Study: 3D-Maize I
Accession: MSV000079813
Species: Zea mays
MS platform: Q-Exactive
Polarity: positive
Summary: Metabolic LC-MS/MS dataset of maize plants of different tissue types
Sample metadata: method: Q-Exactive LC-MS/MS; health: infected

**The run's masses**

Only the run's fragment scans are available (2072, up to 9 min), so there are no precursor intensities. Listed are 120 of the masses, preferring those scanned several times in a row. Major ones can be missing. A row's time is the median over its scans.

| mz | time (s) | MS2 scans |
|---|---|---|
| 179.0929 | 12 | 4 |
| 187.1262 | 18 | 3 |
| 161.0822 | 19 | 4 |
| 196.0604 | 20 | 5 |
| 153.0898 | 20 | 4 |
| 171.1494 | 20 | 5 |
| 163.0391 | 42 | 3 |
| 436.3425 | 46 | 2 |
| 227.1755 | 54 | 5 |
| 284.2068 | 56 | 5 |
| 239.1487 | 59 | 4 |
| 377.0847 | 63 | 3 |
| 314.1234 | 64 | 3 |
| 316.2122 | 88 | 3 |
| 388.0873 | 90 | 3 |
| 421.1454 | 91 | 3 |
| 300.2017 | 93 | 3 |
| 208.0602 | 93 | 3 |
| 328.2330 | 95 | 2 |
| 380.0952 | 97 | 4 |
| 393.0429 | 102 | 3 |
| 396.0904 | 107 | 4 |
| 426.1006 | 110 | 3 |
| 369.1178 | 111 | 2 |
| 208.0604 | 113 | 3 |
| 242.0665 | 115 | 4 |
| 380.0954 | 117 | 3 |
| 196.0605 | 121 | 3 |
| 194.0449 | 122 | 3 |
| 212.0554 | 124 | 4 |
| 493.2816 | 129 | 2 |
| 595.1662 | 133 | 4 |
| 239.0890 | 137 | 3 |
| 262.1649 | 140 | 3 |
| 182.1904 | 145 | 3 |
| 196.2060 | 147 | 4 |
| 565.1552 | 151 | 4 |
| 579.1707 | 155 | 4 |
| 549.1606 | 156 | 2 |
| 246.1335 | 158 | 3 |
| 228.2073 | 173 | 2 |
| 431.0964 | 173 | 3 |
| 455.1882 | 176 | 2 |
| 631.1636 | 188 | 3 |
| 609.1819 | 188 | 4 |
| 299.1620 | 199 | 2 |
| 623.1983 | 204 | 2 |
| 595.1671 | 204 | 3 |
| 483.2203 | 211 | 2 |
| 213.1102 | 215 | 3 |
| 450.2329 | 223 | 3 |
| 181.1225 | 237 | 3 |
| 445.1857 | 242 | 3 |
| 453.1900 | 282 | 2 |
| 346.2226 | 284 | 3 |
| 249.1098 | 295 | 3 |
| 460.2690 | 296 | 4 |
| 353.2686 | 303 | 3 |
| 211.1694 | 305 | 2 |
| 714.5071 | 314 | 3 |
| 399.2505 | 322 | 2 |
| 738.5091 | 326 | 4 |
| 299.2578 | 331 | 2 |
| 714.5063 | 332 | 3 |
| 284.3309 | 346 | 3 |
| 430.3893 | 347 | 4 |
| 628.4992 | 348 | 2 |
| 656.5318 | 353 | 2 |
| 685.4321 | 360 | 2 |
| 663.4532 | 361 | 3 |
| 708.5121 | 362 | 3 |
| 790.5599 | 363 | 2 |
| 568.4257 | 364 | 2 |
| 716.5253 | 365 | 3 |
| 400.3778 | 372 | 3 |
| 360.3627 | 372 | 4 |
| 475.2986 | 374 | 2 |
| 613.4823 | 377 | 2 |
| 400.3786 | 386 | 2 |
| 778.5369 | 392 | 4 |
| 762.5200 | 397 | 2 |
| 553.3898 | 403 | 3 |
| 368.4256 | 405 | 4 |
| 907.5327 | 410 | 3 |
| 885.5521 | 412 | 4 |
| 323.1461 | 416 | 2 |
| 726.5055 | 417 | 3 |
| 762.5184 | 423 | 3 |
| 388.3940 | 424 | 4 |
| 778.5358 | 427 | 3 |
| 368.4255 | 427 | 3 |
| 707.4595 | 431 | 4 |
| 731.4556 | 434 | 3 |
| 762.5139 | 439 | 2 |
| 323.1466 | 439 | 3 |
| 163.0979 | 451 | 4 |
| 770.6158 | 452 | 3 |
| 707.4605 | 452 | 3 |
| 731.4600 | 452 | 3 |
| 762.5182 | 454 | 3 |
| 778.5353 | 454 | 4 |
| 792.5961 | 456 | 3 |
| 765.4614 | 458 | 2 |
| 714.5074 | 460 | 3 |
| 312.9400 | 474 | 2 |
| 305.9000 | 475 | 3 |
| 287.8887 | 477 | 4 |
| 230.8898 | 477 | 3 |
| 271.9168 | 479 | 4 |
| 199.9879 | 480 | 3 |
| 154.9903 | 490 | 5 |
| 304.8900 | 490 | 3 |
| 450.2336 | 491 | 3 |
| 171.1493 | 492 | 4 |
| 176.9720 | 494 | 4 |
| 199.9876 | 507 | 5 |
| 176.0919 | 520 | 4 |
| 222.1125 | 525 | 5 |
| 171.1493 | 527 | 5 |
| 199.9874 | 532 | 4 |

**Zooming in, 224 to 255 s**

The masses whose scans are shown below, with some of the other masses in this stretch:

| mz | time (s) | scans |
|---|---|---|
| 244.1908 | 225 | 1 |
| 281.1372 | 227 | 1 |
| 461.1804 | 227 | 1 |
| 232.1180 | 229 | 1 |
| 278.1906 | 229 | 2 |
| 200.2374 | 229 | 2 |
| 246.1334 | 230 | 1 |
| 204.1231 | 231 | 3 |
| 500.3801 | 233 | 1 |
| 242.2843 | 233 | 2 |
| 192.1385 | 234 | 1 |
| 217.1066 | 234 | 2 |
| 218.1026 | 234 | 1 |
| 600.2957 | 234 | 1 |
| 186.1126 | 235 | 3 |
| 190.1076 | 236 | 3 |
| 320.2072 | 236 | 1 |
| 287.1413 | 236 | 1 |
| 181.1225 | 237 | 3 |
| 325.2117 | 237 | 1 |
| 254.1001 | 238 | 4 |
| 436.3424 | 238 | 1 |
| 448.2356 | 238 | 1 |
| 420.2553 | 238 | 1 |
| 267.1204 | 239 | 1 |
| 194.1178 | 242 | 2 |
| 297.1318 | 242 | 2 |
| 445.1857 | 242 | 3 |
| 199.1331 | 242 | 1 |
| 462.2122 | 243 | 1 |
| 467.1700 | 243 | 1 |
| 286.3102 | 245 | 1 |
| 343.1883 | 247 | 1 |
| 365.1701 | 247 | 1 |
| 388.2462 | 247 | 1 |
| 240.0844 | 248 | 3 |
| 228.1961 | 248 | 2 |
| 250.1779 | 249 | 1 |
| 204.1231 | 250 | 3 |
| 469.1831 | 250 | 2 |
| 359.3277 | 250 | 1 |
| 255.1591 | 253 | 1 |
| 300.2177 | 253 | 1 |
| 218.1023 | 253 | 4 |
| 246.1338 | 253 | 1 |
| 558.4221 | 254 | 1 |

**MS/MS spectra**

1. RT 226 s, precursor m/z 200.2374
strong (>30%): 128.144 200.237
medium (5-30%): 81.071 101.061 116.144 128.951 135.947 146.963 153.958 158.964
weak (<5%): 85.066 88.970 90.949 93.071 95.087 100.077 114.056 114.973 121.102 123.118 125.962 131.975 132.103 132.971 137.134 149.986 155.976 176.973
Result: Best ion formula, uncertain: C13H30N+.

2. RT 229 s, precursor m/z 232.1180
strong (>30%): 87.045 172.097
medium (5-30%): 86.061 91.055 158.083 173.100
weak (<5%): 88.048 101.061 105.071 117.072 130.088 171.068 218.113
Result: [M+H]+ of C10H17NO5; best candidate, uncertain: 2-[acetyl(2-acetyloxyethyl)amino]ethyl acetate, CC(=O)OCCN(CCOC(C)=O)C(C)=O. Likely class: Carboxylic acids and derivatives.
Peak assignments:
  m/z 86.061 C4H8NO+
  m/z 87.045 C4H7O2+
  m/z 91.055 C7H7+
  m/z 172.097 C8H14NO3+ (C2H4O2 lost)
Candidates for C10H17NO5 [M+H]+, with the chance of each:
  2-[acetyl(2-acetyloxyethyl)amino]ethyl acetate, CC(=O)OCCN(CCOC(C)=O)C(C)=O: 52%
  other: 48%

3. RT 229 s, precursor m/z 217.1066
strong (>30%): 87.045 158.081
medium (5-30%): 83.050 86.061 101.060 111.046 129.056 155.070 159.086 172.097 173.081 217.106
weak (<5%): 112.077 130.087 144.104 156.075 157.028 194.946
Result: [M+Na]+ of C9H14N4O; best candidate, uncertain: Azimexon, CC(C)(N1CC1C#N)N1CC1C(N)=O. The call may need more than this one scan.
Peak assignments:
  m/z 86.061 C4H8NO+
  m/z 158.081 C8H11N2Na+•
  m/z 173.081 C7H10N4Na+ (C2H4O lost)
  m/z 217.106 precursor
Candidates for C9H14N4O [M+Na]+, with the chance of each:
  Azimexon, CC(C)(N1CC1C#N)N1CC1C(N)=O: 53%
  other: 47%

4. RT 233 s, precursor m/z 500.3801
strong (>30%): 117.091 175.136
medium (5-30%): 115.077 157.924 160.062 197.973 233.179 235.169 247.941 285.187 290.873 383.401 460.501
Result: Ion formula C24H54NO9+; adduct and structure open. This scan alone may not settle the call.
Peak assignments:
  m/z 117.091 C6H13O2+
  m/z 175.136 C12H17N+•
  m/z 235.169 C15H23O2+

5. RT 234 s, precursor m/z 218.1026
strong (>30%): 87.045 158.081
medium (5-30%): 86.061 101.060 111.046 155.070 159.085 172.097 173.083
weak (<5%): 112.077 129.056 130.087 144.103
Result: Likely formula C9H15NO5 ([M+H]+, ion C9H16NO5+).
Peak assignments:
  m/z 86.061 C4H8NO+
  m/z 87.045 C4H7O2+
  m/z 101.060 C5H9O2+
  m/z 155.070 C8H11O3+ (CH5NO2 lost)
  m/z 158.081 C7H12NO3+ (C2H4O2 lost)
  m/z 172.097 C8H14NO3+ (CH2O2 lost)
Candidates for C9H15NO5 [M+H]+, with the chance of each:
  2-[2-acetyloxyethyl(formyl)amino]ethyl acetate, CC(=O)OCCN(C=O)CCOC(C)=O: 11%
  other: 89%

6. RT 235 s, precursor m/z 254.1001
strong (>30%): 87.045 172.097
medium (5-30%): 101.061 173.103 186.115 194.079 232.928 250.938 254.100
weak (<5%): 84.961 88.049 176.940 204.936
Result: Likely formula C10H17NO5 ([M+Na]+, ion C10H17NNaO5+). Another ion of the same compound would help confirm this.
Peak assignments:
  m/z 87.045 C4H7O2+
  m/z 172.097 C8H14NO3+ (C2H3NaO2 lost)
  m/z 194.079 C8H13NNaO3+ (C2H4O2 lost)
  m/z 254.100 precursor

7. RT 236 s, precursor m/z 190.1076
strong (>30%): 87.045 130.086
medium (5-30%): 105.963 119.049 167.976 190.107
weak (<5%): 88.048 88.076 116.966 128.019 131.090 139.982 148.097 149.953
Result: Ion formula C8H16NO4+; adduct and structure open.
Peak assignments:
  m/z 87.045 C4H7O2+
  m/z 119.049 C8H7O+
  m/z 130.086 C6H12NO2+ (C2H4O2 lost)
  m/z 190.107 precursor

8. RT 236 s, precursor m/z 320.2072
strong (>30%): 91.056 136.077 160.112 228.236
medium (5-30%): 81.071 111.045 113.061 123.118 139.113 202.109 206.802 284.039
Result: By mass alone: 113.061 C6H9O2+. Formula: undetermined. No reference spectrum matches.

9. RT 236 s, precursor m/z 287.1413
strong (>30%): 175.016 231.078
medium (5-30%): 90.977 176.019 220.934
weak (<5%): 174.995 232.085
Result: Best ion formula, uncertain: C14H24O4P+.
Peak assignments:
  m/z 175.016 C6H8O4P+
  m/z 231.078 C10H16O4P+ (C4H8 lost)
Candidates for C14H23O4P [M+H]+, with the chance of each:
  dibutyl phenyl phosphate, CCCCOP(=O)(OCCCC)Oc1ccccc1: 38%
  other: 62%

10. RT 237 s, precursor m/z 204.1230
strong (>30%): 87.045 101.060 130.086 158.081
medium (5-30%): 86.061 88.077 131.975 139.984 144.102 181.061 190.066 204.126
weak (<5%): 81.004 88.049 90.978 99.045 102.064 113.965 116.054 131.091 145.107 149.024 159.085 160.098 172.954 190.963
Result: Ion formula C9H18NO4+; adduct and structure open.
Peak assignments:
  m/z 87.045 C4H7O2+
  m/z 101.060 C5H9O2+
  m/z 130.086 C6H12NO2+ (C3H6O2 lost)
  m/z 144.102 C7H14NO2+ (C2H4O2 lost)
  m/z 158.081 C7H12NO3+ (C2H6O lost)

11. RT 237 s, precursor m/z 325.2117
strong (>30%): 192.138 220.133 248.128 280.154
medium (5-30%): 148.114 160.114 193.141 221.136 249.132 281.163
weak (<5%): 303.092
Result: Likely formula C17H25NO4 ([M+NH4]+, ion C17H29N2O4+).
Peak assignments:
  m/z 192.138 C12H18NO+
  m/z 220.133 C13H18NO2+
  m/z 248.128 C14H18NO3+
  m/z 280.154 C15H22NO4+ (C2H7N lost)
Candidates for C17H25NO4 [M+NH4]+, with the chance of each:
  COCC(=O)N(c1c(C)cccc1C)C(C)C(=O)OC(C)C: 34%
  other: 66%

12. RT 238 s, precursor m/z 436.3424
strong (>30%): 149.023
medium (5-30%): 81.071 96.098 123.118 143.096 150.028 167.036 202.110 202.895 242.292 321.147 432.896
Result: Ion formula C26H46NO4+; adduct and structure open. This scan alone may not settle the call.
Peak assignments:
  m/z 149.023 C8H5O3+
Candidates for C26H42O4 [M+NH4]+, with the chance of each:
  Dinonyl phthalate, CCCCCCCCCOC(=O)c1ccccc1C(=O)OCCCCCCCCC: 11%
  2-octadecoxycarbonylbenzoic acid, CCCCCCCCCCCCCCCCCCOC(=O)c1ccccc1C(=O)O: 4%
  2-(16-methylheptadecan-7-yloxycarbonyl)benzoic acid, CCCCCCC(CCCCCCCCC(C)C)OC(=O)c1ccccc1C(=O)O: 4%
  Di(2,6-dimethyl-4-heptyl) phthalate, CC(C)CC(CC(C)C)OC(=O)c1ccccc1C(=O)OC(CC(C)C)CC(C)C: 4%
  2-(16-methylheptadecan-8-yloxycarbonyl)benzoic acid, CCCCCCCC(CCCCCCCC(C)C)OC(=O)c1ccccc1C(=O)O: 4%
  other: 73%

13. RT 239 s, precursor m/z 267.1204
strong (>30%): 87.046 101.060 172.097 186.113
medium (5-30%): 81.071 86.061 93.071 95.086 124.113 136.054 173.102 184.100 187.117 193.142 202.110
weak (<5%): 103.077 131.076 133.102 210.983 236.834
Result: Ion formula C12H20NaO5+; adduct and structure open. Another ion of the same compound would help confirm this. Much of the strong signal is not assigned to this ion.

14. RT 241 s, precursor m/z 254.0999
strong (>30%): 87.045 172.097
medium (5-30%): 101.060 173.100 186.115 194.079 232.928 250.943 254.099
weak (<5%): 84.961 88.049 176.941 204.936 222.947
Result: Likely formula C10H17NO5 ([M+Na]+, ion C10H17NNaO5+). Another ion of the same compound would help confirm this.
Peak assignments:
  m/z 87.045 C4H7O2+
  m/z 101.060 C5H9O2+
  m/z 172.097 C8H14NO3+ (C2H3NaO2 lost)
  m/z 194.079 C8H13NNaO3+ (C2H4O2 lost)
  m/z 254.099 precursor

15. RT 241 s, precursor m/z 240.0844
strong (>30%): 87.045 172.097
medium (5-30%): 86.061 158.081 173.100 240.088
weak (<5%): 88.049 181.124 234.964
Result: Likely formula C9H15NO5 ([M+Na]+, ion C9H15NNaO5+). Another ion of the same compound would help confirm this.
Peak assignments:
  m/z 87.045 C4H7O2+
  m/z 158.081 C7H12NO3+ (C2H3NaO2 lost)
  m/z 172.097 C8H14NO3+ (CHNaO2 lost)

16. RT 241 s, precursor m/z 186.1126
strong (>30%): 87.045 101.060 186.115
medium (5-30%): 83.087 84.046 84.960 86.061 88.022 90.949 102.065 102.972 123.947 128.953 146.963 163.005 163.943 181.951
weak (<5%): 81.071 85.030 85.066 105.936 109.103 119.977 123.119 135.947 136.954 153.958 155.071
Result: Best ion formula, uncertain: C9H16NO3+.
Peak assignments:
  m/z 86.061 C4H8NO+
  m/z 87.045 C4H7O2+ (C5H9NO lost)
  m/z 101.060 C5H9O2+ (C4H7NO lost)

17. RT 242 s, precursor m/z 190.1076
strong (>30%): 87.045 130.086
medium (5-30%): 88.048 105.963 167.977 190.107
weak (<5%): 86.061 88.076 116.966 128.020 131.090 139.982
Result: Ion formula C8H16NO4+; adduct and structure open. Likely class: Carboxylic acids and derivatives.
Peak assignments:
  m/z 87.045 C4H7O2+
  m/z 88.076 C4H10NO+
  m/z 130.086 C6H12NO2+ (C2H4O2 lost)
  m/z 190.107 precursor

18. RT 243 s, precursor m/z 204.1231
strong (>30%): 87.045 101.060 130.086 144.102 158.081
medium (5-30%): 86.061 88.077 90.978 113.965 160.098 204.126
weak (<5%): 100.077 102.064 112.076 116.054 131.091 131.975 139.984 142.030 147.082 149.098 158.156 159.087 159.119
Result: Ion formula C9H18NO4+; adduct and structure open. Likely class: Carboxylic acids and derivatives.
Peak assignments:
  m/z 87.045 C4H7O2+
  m/z 101.060 C5H9O2+
  m/z 130.086 C6H12NO2+ (C3H6O2 lost)
  m/z 144.102 C7H14NO2+ (C2H4O2 lost)
  m/z 158.081 C7H12NO3+ (C2H6O lost)
  m/z 160.098 C7H14NO3+ (C2H4O lost)
  m/z 204.126 precursor

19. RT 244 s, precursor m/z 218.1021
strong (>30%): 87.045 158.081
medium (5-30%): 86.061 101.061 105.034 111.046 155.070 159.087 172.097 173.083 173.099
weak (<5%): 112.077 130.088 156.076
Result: Likely formula C9H15NO5 ([M+H]+, ion C9H16NO5+).
Peak assignments:
  m/z 86.061 C4H8NO+
  m/z 87.045 C4H7O2+
  m/z 105.034 C7H5O+
  m/z 155.070 C8H11O3+ (CH5NO2 lost)
  m/z 158.081 C7H12NO3+ (C2H4O2 lost)
  m/z 172.097 C8H14NO3+ (CH2O2 lost)
Candidates for C9H15NO5 [M+H]+, with the chance of each:
  2-[2-acetyloxyethyl(formyl)amino]ethyl acetate, CC(=O)OCCN(C=O)CCOC(C)=O: 11%
  other: 89%

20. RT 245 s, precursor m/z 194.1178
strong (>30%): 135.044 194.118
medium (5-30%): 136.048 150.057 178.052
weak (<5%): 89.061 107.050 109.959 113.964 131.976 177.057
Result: Ion formula C11H16NO2+; adduct and structure open.
Peak assignments:
  m/z 107.050 C7H7O+ (C4H9NO lost)
  m/z 135.044 C8H7O2+ (C3H9N lost)
  m/z 194.118 precursor

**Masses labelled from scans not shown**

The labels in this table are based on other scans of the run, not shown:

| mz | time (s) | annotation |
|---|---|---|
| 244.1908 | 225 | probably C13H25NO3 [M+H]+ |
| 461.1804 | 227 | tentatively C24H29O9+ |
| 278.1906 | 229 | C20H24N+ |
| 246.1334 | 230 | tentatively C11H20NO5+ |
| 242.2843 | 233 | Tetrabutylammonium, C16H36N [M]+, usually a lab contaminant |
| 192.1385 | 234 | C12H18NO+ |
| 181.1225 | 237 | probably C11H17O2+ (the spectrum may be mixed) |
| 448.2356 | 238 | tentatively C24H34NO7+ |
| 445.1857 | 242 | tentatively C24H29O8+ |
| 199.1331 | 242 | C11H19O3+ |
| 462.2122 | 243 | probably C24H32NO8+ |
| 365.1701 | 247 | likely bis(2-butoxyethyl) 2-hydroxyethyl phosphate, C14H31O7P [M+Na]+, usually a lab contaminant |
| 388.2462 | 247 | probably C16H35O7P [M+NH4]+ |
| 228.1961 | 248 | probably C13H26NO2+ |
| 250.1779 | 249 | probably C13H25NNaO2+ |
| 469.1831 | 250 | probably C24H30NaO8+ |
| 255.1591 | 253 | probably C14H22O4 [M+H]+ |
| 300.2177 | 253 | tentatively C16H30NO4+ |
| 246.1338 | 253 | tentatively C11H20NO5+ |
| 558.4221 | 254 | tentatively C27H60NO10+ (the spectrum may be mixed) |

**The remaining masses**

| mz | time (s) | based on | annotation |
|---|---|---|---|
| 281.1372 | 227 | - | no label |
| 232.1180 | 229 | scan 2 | tentatively 2-[acetyl(2-acetyloxyethyl)amino]ethyl acetate, C10H17NO5 [M+H]+, usually a lab contaminant |
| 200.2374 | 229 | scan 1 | tentatively C13H30N+ |
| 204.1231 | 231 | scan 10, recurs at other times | C9H18NO4+ (perhaps background, or a peak's tail) |
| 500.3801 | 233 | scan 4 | probably C24H54NO9+ |
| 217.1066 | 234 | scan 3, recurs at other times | tentatively Azimexon, C9H14N4O [M+Na]+ (perhaps background, or a peak's tail) |
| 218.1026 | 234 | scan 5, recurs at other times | probably C9H15NO5 [M+H]+ (perhaps background, or a peak's tail) |
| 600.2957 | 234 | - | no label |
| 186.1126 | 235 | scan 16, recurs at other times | tentatively C9H16NO3+ (perhaps background, or a peak's tail) |
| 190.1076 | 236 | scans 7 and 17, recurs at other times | C8H16NO4+ (perhaps background, or a peak's tail) |
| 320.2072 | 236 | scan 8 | no label |
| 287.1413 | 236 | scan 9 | tentatively C14H24O4P+ |
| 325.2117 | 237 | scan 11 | probably C17H25NO4 [M+NH4]+ |
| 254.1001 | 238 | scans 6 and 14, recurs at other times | probably C10H17NO5 [M+Na]+ (perhaps background, or a peak's tail) |
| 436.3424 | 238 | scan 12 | probably C26H46NO4+ |
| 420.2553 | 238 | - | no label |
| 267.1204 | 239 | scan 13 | probably C12H20NaO5+ (the spectrum may be mixed) |
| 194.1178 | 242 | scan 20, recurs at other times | C11H16NO2+ (perhaps background, or a peak's tail) |
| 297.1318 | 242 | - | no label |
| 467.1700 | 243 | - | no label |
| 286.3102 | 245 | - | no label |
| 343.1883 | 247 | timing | probably [M+H]+ of the molecule that gives 365.1701 (likely bis(2-butoxyethyl) 2-hydroxyethyl phosphate), usually a lab contaminant |
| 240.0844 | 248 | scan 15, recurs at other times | probably C9H15NO5 [M+Na]+ (perhaps background, or a peak's tail) |
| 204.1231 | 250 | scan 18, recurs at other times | C9H18NO4+ (perhaps background, or a peak's tail) |
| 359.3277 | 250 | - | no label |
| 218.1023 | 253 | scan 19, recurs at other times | probably C9H15NO5 [M+H]+ (perhaps background, or a peak's tail) |

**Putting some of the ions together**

- At 247 s, 2 masses probably come from one molecule, likely bis(2-butoxyethyl) 2-hydroxyethyl phosphate (C14H31O7P), usually a lab contaminant: 365.1701 [M+Na]+ and 343.1883 [M+H]+.